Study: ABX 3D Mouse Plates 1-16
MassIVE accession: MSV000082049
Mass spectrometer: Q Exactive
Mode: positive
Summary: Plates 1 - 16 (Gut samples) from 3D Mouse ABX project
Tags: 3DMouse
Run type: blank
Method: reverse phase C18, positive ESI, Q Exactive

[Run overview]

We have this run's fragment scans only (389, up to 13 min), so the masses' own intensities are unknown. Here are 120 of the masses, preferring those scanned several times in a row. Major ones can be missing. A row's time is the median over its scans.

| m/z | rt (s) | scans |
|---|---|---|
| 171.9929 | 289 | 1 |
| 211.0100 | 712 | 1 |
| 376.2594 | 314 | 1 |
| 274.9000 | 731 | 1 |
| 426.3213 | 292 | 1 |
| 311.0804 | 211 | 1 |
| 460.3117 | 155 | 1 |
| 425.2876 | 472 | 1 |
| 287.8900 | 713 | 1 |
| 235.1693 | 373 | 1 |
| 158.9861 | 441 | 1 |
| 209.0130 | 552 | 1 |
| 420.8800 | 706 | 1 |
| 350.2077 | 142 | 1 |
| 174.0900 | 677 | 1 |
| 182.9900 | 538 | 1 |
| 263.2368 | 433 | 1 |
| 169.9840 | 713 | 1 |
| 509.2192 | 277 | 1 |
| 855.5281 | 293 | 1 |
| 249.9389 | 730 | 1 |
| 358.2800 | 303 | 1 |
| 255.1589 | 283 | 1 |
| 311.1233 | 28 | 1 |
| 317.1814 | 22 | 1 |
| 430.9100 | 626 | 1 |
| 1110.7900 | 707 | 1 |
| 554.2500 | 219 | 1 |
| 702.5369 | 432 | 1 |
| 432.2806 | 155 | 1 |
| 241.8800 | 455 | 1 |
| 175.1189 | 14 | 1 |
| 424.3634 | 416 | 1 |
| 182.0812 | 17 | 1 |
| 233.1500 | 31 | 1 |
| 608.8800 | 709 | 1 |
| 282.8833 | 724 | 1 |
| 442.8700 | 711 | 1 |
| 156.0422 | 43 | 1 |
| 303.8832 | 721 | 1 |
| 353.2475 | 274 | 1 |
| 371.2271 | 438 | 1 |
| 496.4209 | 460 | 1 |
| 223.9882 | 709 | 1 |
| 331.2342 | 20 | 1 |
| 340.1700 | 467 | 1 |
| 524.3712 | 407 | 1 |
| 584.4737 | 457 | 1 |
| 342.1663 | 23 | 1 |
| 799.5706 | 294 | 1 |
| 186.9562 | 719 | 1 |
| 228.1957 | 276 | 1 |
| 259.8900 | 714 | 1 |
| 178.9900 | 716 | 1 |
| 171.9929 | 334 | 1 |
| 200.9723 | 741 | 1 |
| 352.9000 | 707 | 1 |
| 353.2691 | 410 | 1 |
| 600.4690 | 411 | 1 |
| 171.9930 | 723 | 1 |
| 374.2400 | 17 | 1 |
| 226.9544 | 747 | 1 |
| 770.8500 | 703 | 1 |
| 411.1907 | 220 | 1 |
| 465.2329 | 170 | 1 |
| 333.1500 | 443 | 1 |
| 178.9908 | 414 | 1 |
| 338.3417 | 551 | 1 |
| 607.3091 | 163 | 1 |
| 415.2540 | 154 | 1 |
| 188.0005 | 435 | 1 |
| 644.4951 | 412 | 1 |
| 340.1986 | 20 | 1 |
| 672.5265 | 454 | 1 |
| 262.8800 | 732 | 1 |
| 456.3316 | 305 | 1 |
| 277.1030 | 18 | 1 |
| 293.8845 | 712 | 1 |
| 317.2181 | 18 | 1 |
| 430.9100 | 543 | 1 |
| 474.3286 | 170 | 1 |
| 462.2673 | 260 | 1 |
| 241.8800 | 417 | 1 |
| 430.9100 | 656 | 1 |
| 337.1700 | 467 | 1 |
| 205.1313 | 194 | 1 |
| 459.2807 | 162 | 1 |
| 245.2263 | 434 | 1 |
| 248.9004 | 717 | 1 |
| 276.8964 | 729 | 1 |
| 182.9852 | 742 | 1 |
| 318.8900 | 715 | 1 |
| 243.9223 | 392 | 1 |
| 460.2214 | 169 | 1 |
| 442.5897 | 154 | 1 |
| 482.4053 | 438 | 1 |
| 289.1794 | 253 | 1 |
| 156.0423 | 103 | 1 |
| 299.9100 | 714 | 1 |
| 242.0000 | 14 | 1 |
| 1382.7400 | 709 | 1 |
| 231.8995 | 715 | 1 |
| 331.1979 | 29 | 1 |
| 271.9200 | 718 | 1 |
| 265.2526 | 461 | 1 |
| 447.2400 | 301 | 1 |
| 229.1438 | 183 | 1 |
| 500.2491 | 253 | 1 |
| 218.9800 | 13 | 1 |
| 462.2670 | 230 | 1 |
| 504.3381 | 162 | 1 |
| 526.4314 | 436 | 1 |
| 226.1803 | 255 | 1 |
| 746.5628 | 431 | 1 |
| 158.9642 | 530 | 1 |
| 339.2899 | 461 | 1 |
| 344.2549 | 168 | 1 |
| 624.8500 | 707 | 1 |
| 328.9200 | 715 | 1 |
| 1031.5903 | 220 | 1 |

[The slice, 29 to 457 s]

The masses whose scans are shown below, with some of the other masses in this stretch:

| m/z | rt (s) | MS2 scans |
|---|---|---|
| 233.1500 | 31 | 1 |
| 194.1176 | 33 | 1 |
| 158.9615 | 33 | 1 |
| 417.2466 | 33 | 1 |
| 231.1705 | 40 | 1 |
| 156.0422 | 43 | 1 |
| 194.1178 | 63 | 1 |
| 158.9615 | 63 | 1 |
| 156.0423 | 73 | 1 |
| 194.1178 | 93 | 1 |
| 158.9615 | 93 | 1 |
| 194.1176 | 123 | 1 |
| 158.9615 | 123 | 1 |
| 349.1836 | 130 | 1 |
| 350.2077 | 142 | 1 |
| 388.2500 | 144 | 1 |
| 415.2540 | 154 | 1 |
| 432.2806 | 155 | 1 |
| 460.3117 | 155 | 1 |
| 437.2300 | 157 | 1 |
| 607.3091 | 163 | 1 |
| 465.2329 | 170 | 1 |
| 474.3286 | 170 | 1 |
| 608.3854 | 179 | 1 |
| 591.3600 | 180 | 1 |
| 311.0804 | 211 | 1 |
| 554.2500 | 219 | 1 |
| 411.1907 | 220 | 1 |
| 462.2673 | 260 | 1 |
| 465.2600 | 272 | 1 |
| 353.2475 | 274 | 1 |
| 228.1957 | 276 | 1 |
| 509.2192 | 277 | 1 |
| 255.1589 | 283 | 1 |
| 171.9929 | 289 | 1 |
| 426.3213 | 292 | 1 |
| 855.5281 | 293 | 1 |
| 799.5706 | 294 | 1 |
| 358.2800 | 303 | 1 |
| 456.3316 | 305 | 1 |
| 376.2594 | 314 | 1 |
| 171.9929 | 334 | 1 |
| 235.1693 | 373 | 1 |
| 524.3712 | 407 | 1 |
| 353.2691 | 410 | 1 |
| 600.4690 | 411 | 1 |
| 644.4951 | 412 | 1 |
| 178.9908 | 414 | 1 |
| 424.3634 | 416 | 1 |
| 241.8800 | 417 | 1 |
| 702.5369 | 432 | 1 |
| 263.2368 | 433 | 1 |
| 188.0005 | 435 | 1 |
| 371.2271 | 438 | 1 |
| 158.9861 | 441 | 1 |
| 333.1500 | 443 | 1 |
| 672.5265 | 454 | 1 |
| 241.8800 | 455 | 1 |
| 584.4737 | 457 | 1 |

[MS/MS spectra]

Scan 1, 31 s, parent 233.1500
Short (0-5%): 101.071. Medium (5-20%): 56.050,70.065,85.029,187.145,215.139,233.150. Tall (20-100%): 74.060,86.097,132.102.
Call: Ion C10H21N2O4+, likely [M+H]+ of C10H20N2O4; structure open. Likely class: Carboxylic acids and derivatives.
Fragment ions: 56.050 C3H6N+; 70.065 C4H8N+; 74.060 C3H8NO+; 85.029 C4H5O2+; 86.097 C5H12N+; 101.071 C4H9N2O+; 132.102 C6H14NO2+; 187.145 C9H19N2O2+ (loss of CH2O2); 215.139 C10H19N2O3+ (loss of H2O); 233.150 C10H21N2O4+ precursor

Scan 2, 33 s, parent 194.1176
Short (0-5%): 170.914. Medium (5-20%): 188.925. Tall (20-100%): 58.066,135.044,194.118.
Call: Tentatively (4-carboxyphenyl)methyl-trimethylazanium, C[N+](C)(C)Cc1ccc(C(=O)O)cc1 or a related isomer (C11H16NO2, [M]+). Likely class: Benzene and substituted derivatives.
Fragment ions: 58.066 C3H8N+; 135.044 C8H7O2+ (loss of C3H9N); 194.118 C11H16NO2+ precursor
Possible structures for C11H16NO2 [M]+ (probability): (4-carboxyphenyl)methyl-trimethylazanium, C[N+](C)(C)Cc1ccc(C(=O)O)cc1, p=43%; (3-carboxyphenyl)methyl-trimethylazanium, C[N+](C)(C)Cc1cccc(C(=O)O)c1, p=3%; none of these, p=54%

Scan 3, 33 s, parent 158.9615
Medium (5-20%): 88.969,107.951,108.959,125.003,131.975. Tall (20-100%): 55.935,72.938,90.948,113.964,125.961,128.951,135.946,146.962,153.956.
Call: Likely salt cluster ion.

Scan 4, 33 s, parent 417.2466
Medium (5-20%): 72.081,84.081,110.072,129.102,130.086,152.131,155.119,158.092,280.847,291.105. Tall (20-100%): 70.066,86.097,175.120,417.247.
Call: Ion C17H33N6O6+, likely [M+H]+ of C17H32N6O6; structure open.
Fragment ions: 70.066 C4H8N+; 72.081 C4H10N+; 84.081 C5H10N+; 86.097 C5H12N+; 110.072 C5H8N3+; 129.102 C6H13N2O+; 130.086 C6H12NO2+; 155.119 C8H15N2O+; 158.092 C6H12N3O2+; 175.120 C6H15N4O2+; 291.105 C8H15N6O6+; 417.247 C17H33N6O6+ precursor

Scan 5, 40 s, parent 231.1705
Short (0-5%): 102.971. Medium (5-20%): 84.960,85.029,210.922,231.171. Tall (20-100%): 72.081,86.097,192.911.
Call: Ion C11H23N2O3+, likely [M+H]+ of C11H22N2O3; structure open. Likely class: Carboxylic acids and derivatives.
Fragment ions: 72.081 C4H10N+; 85.029 C4H5O2+; 86.097 C5H12N+; 231.171 C11H23N2O3+ precursor
Possible structures for C11H22N2O3 [M+H]+ (probability): Valylleucine, CC(C)CC(NC(=O)C(N)C(C)C)C(=O)O, p=18%; ValylIsoleucine, CCC(C)C(NC(=O)C(N)C(C)C)C(=O)O, p=8%; none of these, p=74%

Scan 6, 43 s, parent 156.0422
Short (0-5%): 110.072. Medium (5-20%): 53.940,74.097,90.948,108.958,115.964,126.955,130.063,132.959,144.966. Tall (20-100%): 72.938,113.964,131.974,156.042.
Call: Likely inorganic or metal-containing ion. A better scan would help confirm this.

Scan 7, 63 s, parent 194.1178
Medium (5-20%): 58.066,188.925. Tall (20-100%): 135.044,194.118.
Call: [M]+ of C11H16NO2; best candidate, uncertain: (4-carboxyphenyl)methyl-trimethylazanium, C[N+](C)(C)Cc1ccc(C(=O)O)cc1.
Fragment ions: 58.066 C3H8N+; 135.044 C8H7O2+ (loss of C3H9N); 194.118 C11H16NO2+ precursor
Possible structures for C11H16NO2 [M]+ (probability): (4-carboxyphenyl)methyl-trimethylazanium, C[N+](C)(C)Cc1ccc(C(=O)O)cc1, p=58%; (3-carboxyphenyl)methyl-trimethylazanium, C[N+](C)(C)Cc1cccc(C(=O)O)c1, p=6%; none of these, p=36%

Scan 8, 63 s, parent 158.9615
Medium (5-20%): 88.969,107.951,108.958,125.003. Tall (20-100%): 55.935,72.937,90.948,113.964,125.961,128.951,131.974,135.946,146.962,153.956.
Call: Likely salt cluster ion.

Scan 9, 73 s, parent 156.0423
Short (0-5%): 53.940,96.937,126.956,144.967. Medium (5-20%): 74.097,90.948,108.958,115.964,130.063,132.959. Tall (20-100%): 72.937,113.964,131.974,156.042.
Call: Likely inorganic or metal-containing ion. A better scan would help confirm this.

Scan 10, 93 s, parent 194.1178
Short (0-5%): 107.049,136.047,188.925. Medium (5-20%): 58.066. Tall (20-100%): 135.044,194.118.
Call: [M]+ of C11H16NO2; best candidate, uncertain: (4-carboxyphenyl)methyl-trimethylazanium, C[N+](C)(C)Cc1ccc(C(=O)O)cc1.
Fragment ions: 58.066 C3H8N+; 107.049 C7H7O+ (loss of C4H9NO); 135.044 C8H7O2+ (loss of C3H9N); 194.118 C11H16NO2+ precursor
Possible structures for C11H16NO2 [M]+ (probability): (4-carboxyphenyl)methyl-trimethylazanium, C[N+](C)(C)Cc1ccc(C(=O)O)cc1, p=58%; (3-carboxyphenyl)methyl-trimethylazanium, C[N+](C)(C)Cc1cccc(C(=O)O)c1, p=6%; none of these, p=36%

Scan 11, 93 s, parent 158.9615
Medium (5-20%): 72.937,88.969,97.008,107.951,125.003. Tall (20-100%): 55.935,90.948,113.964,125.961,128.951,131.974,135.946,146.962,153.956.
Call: Likely salt cluster ion.

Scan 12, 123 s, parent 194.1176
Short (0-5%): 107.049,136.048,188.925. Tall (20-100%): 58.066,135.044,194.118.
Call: [M]+ of C11H16NO2; best candidate, uncertain: (4-carboxyphenyl)methyl-trimethylazanium, C[N+](C)(C)Cc1ccc(C(=O)O)cc1.
Fragment ions: 58.066 C3H8N+; 107.049 C7H7O+ (loss of C4H9NO); 135.044 C8H7O2+ (loss of C3H9N); 194.118 C11H16NO2+ precursor
Possible structures for C11H16NO2 [M]+ (probability): (4-carboxyphenyl)methyl-trimethylazanium, C[N+](C)(C)Cc1ccc(C(=O)O)cc1, p=58%; (3-carboxyphenyl)methyl-trimethylazanium, C[N+](C)(C)Cc1cccc(C(=O)O)c1, p=6%; none of these, p=36%

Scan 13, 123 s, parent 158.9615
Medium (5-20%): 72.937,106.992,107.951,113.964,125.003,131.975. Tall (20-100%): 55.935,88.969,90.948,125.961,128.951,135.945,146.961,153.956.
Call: Likely salt cluster ion.

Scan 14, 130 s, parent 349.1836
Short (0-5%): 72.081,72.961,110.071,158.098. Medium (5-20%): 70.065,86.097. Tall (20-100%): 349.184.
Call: By mass alone: 110.071 C5H8N3+, 86.097 C5H12N+, 72.081 C4H10N+, 70.065 C4H8N+. Often a marker: 110.071 (histidine immonium), 86.097 (leucine or isoleucine immonium), 70.065 (proline immonium); isomers are possible. No confident formula. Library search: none.

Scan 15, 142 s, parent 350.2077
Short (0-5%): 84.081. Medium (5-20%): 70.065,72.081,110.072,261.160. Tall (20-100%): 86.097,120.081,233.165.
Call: Tentatively Phe-Ile-Ala, CCC(C)C(NC(=O)C(N)Cc1ccccc1)C(=O)NC(C)C(=O)O or a related isomer (C18H27N3O4, [M+H]+). Likely class: Polypeptides.
Fragment ions: 70.065 C4H8N+; 72.081 C4H10N+; 84.081 C5H10N+; 86.097 C5H12N+; 110.072 C5H8N3+; 120.081 C8H10N+; 233.165 C14H21N2O+; 261.160 C15H21N2O2+ (loss of C3H7NO2)
Possible structures for C18H27N3O4 [M+H]+ (probability): Phe-Ile-Ala, CCC(C)C(NC(=O)C(N)Cc1ccccc1)C(=O)NC(C)C(=O)O, p=7%; Leu-Phe-Ala, CC(C)CC(N)C(=O)NC(Cc1ccccc1)C(=O)NC(C)C(=O)O, p=6%; Ile-Phe-Ala, CCC(C)C(N)C(=O)NC(Cc1ccccc1)C(=O)NC(C)C(=O)O, p=4%; Phe-Ala-Ile, CCC(C)C(NC(=O)C(C)NC(=O)C(N)Cc1ccccc1)C(=O)O, p=3%; none of these, p=80%

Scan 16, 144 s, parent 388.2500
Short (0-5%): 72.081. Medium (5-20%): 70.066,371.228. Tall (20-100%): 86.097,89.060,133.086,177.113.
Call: By mass alone: 133.086 C6H13O3+, 89.060 C4H9O2+, 86.097 C5H12N+, 70.066 C4H8N+. Often a marker: 133.086 (polyethylene glycol unit), 89.060 (polyethylene glycol unit), 86.097 (leucine or isoleucine immonium); isomers are possible. No confident formula. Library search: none.

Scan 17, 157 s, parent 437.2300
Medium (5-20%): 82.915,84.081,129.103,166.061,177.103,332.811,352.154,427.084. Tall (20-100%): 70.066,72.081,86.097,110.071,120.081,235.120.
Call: By mass alone: 129.103 C6H13N2O+, 120.081 C8H10N+, 110.071 C5H8N3+, 86.097 C5H12N+, 84.081 C5H10N+, 72.081 C4H10N+, 70.066 C4H8N+. Often a marker: 120.081 (phenylalanine immonium), 110.071 (histidine immonium), 86.097 (leucine or isoleucine immonium); isomers are possible. Tentative formulas, best first: C23H29N6O3+, score 0.12. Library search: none.

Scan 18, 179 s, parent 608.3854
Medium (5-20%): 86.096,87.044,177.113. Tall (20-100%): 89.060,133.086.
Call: HO-PEG13-OH, OCCOCCOCCOCCOCCOCCOCCOCCOCCOCCOCCOCCOCCO; C26H54O14, [M+NH4]+. No standard was run. Likely class: Organooxygen compounds.
Fragment ions: 87.044 C4H7O2+; 89.060 C4H9O2+ from *CCOCCO; 133.086 C6H13O3+ from *CCOCCOCCO; 177.113 C8H17O4+ from *CCOCCOCCOCCO
Possible structures for C26H54O14 [M+NH4]+ (probability): HO-PEG13-OH, OCCOCCOCCOCCOCCOCCOCCOCCOCCOCCOCCOCCOCCO, p=96%; none of these, p=4%

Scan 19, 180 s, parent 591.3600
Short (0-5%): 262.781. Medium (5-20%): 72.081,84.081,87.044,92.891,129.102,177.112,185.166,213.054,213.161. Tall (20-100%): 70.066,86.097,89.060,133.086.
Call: Comes out with scan 18, and together they fit one molecule, C26H54O14, as [M+NH4]+ there and [M+H]+ here. Without that clue: By mass alone: 133.086 C6H13O3+, 129.102 C6H13N2O+, 89.060 C4H9O2+, 87.044 C4H7O2+, 86.097 C5H12N+, 84.081 C5H10N+, 72.081 C4H10N+, 70.066 C4H8N+. Often a marker: 133.086 (polyethylene glycol unit), 89.060 (polyethylene glycol unit), 86.097 (leucine or isoleucine immonium); isomers are possible. Tentative formulas, best first: C27H51N4O10+, score 0.10. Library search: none.

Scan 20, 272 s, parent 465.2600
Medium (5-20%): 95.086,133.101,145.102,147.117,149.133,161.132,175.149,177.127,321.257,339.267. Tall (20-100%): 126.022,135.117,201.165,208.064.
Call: By mass alone: 161.132 C12H17+, 149.133 C11H17+, 147.117 C11H15+, 135.117 C10H15+, 133.101 C10H13+, 95.086 C7H11+. No confident formula. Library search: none.

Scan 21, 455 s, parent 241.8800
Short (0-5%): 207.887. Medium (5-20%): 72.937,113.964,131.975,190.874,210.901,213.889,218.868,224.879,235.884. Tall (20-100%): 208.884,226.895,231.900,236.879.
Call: Likely inorganic or metal-containing ion.

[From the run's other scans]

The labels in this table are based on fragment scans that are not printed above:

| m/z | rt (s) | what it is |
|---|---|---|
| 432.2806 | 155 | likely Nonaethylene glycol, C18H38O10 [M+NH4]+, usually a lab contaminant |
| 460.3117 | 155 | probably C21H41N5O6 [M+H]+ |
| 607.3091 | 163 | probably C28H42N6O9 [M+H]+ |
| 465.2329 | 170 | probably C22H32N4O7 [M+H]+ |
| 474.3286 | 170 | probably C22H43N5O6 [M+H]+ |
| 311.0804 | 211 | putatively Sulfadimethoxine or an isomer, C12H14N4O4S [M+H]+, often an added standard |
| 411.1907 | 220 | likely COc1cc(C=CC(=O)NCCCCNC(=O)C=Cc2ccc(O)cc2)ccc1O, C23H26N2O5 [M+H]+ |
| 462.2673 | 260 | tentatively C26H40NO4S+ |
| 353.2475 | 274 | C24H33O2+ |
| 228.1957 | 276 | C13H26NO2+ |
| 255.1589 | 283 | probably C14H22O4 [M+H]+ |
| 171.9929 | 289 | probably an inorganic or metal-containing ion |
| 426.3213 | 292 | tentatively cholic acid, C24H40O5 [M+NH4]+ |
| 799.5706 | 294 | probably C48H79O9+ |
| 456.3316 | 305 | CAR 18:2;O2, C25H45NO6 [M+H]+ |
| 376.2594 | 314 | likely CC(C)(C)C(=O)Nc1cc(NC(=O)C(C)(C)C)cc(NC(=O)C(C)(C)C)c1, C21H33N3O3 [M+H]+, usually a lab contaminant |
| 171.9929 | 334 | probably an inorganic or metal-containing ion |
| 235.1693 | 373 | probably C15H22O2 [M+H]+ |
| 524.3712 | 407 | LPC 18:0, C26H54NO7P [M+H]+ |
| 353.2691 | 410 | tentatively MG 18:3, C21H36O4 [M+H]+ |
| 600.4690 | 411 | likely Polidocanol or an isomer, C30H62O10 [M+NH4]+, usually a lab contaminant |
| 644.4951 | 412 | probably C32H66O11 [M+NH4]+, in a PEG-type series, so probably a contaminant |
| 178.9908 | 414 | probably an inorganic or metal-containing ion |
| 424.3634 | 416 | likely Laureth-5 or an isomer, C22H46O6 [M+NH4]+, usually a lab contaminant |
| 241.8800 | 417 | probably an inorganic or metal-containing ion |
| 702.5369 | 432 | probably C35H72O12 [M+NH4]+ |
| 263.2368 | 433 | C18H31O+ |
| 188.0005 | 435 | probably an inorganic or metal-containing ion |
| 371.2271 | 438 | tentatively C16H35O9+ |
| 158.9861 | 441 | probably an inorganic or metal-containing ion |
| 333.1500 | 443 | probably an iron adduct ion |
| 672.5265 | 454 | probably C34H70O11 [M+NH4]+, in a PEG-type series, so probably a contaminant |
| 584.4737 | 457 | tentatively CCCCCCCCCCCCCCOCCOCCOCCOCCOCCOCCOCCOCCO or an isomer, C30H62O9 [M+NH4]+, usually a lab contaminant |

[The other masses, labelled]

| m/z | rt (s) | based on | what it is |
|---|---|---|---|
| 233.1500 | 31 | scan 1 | probably C10H20N2O4 [M+H]+ |
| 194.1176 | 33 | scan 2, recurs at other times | tentatively (4-carboxyphenyl)methyl-trimethylazanium or an isomer, C11H16NO2 [M]+, usually a lab contaminant (perhaps background, or a peak's tail) |
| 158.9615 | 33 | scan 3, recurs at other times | probably a salt cluster ion (perhaps background, or a peak's tail) |
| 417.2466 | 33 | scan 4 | probably C17H32N6O6 [M+H]+ |
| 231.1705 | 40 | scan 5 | probably C11H22N2O3 [M+H]+ |
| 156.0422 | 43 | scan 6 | probably an inorganic or metal-containing ion |
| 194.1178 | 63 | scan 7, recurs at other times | tentatively (4-carboxyphenyl)methyl-trimethylazanium, C11H16NO2 [M]+, usually a lab contaminant (perhaps background, or a peak's tail) |
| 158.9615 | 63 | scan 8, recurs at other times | probably a salt cluster ion (perhaps background, or a peak's tail) |
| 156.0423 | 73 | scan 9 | probably an inorganic or metal-containing ion |
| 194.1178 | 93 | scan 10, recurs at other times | tentatively (4-carboxyphenyl)methyl-trimethylazanium, C11H16NO2 [M]+, usually a lab contaminant (perhaps background, or a peak's tail) |
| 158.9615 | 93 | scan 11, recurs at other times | probably a salt cluster ion (perhaps background, or a peak's tail) |
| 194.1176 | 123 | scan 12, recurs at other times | tentatively (4-carboxyphenyl)methyl-trimethylazanium, C11H16NO2 [M]+, usually a lab contaminant (perhaps background, or a peak's tail) |
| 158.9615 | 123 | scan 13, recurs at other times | probably a salt cluster ion (perhaps background, or a peak's tail) |
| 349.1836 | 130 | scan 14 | unknown |
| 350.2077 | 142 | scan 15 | tentatively Phe-Ile-Ala or an isomer, C18H27N3O4 [M+H]+ |
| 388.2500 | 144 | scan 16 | unknown |
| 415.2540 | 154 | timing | probably [M+H]+ of the molecule that gives 432.2806 (likely Nonaethylene glycol), usually a lab contaminant |
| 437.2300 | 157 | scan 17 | unknown |
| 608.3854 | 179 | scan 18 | HO-PEG13-OH, C26H54O14 [M+NH4]+, usually a lab contaminant |
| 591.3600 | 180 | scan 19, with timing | probably [M+H]+ of the molecule that gives 608.3854 (HO-PEG13-OH), usually a lab contaminant |
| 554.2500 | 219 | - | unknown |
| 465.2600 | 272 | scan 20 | unknown |
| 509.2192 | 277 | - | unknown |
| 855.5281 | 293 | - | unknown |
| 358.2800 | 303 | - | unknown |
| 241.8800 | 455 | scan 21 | probably an inorganic or metal-containing ion |

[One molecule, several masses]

- At 155 s, 2 masses probably come from one molecule, likely Nonaethylene glycol (C18H38O10), usually a lab contaminant: 432.2806 [M+NH4]+ and 415.2540 [M+H]+.
- At 179 s, 2 masses probably come from one molecule, HO-PEG13-OH (C26H54O14), usually a lab contaminant: 608.3854 [M+NH4]+ and 591.3600 [M+H]+.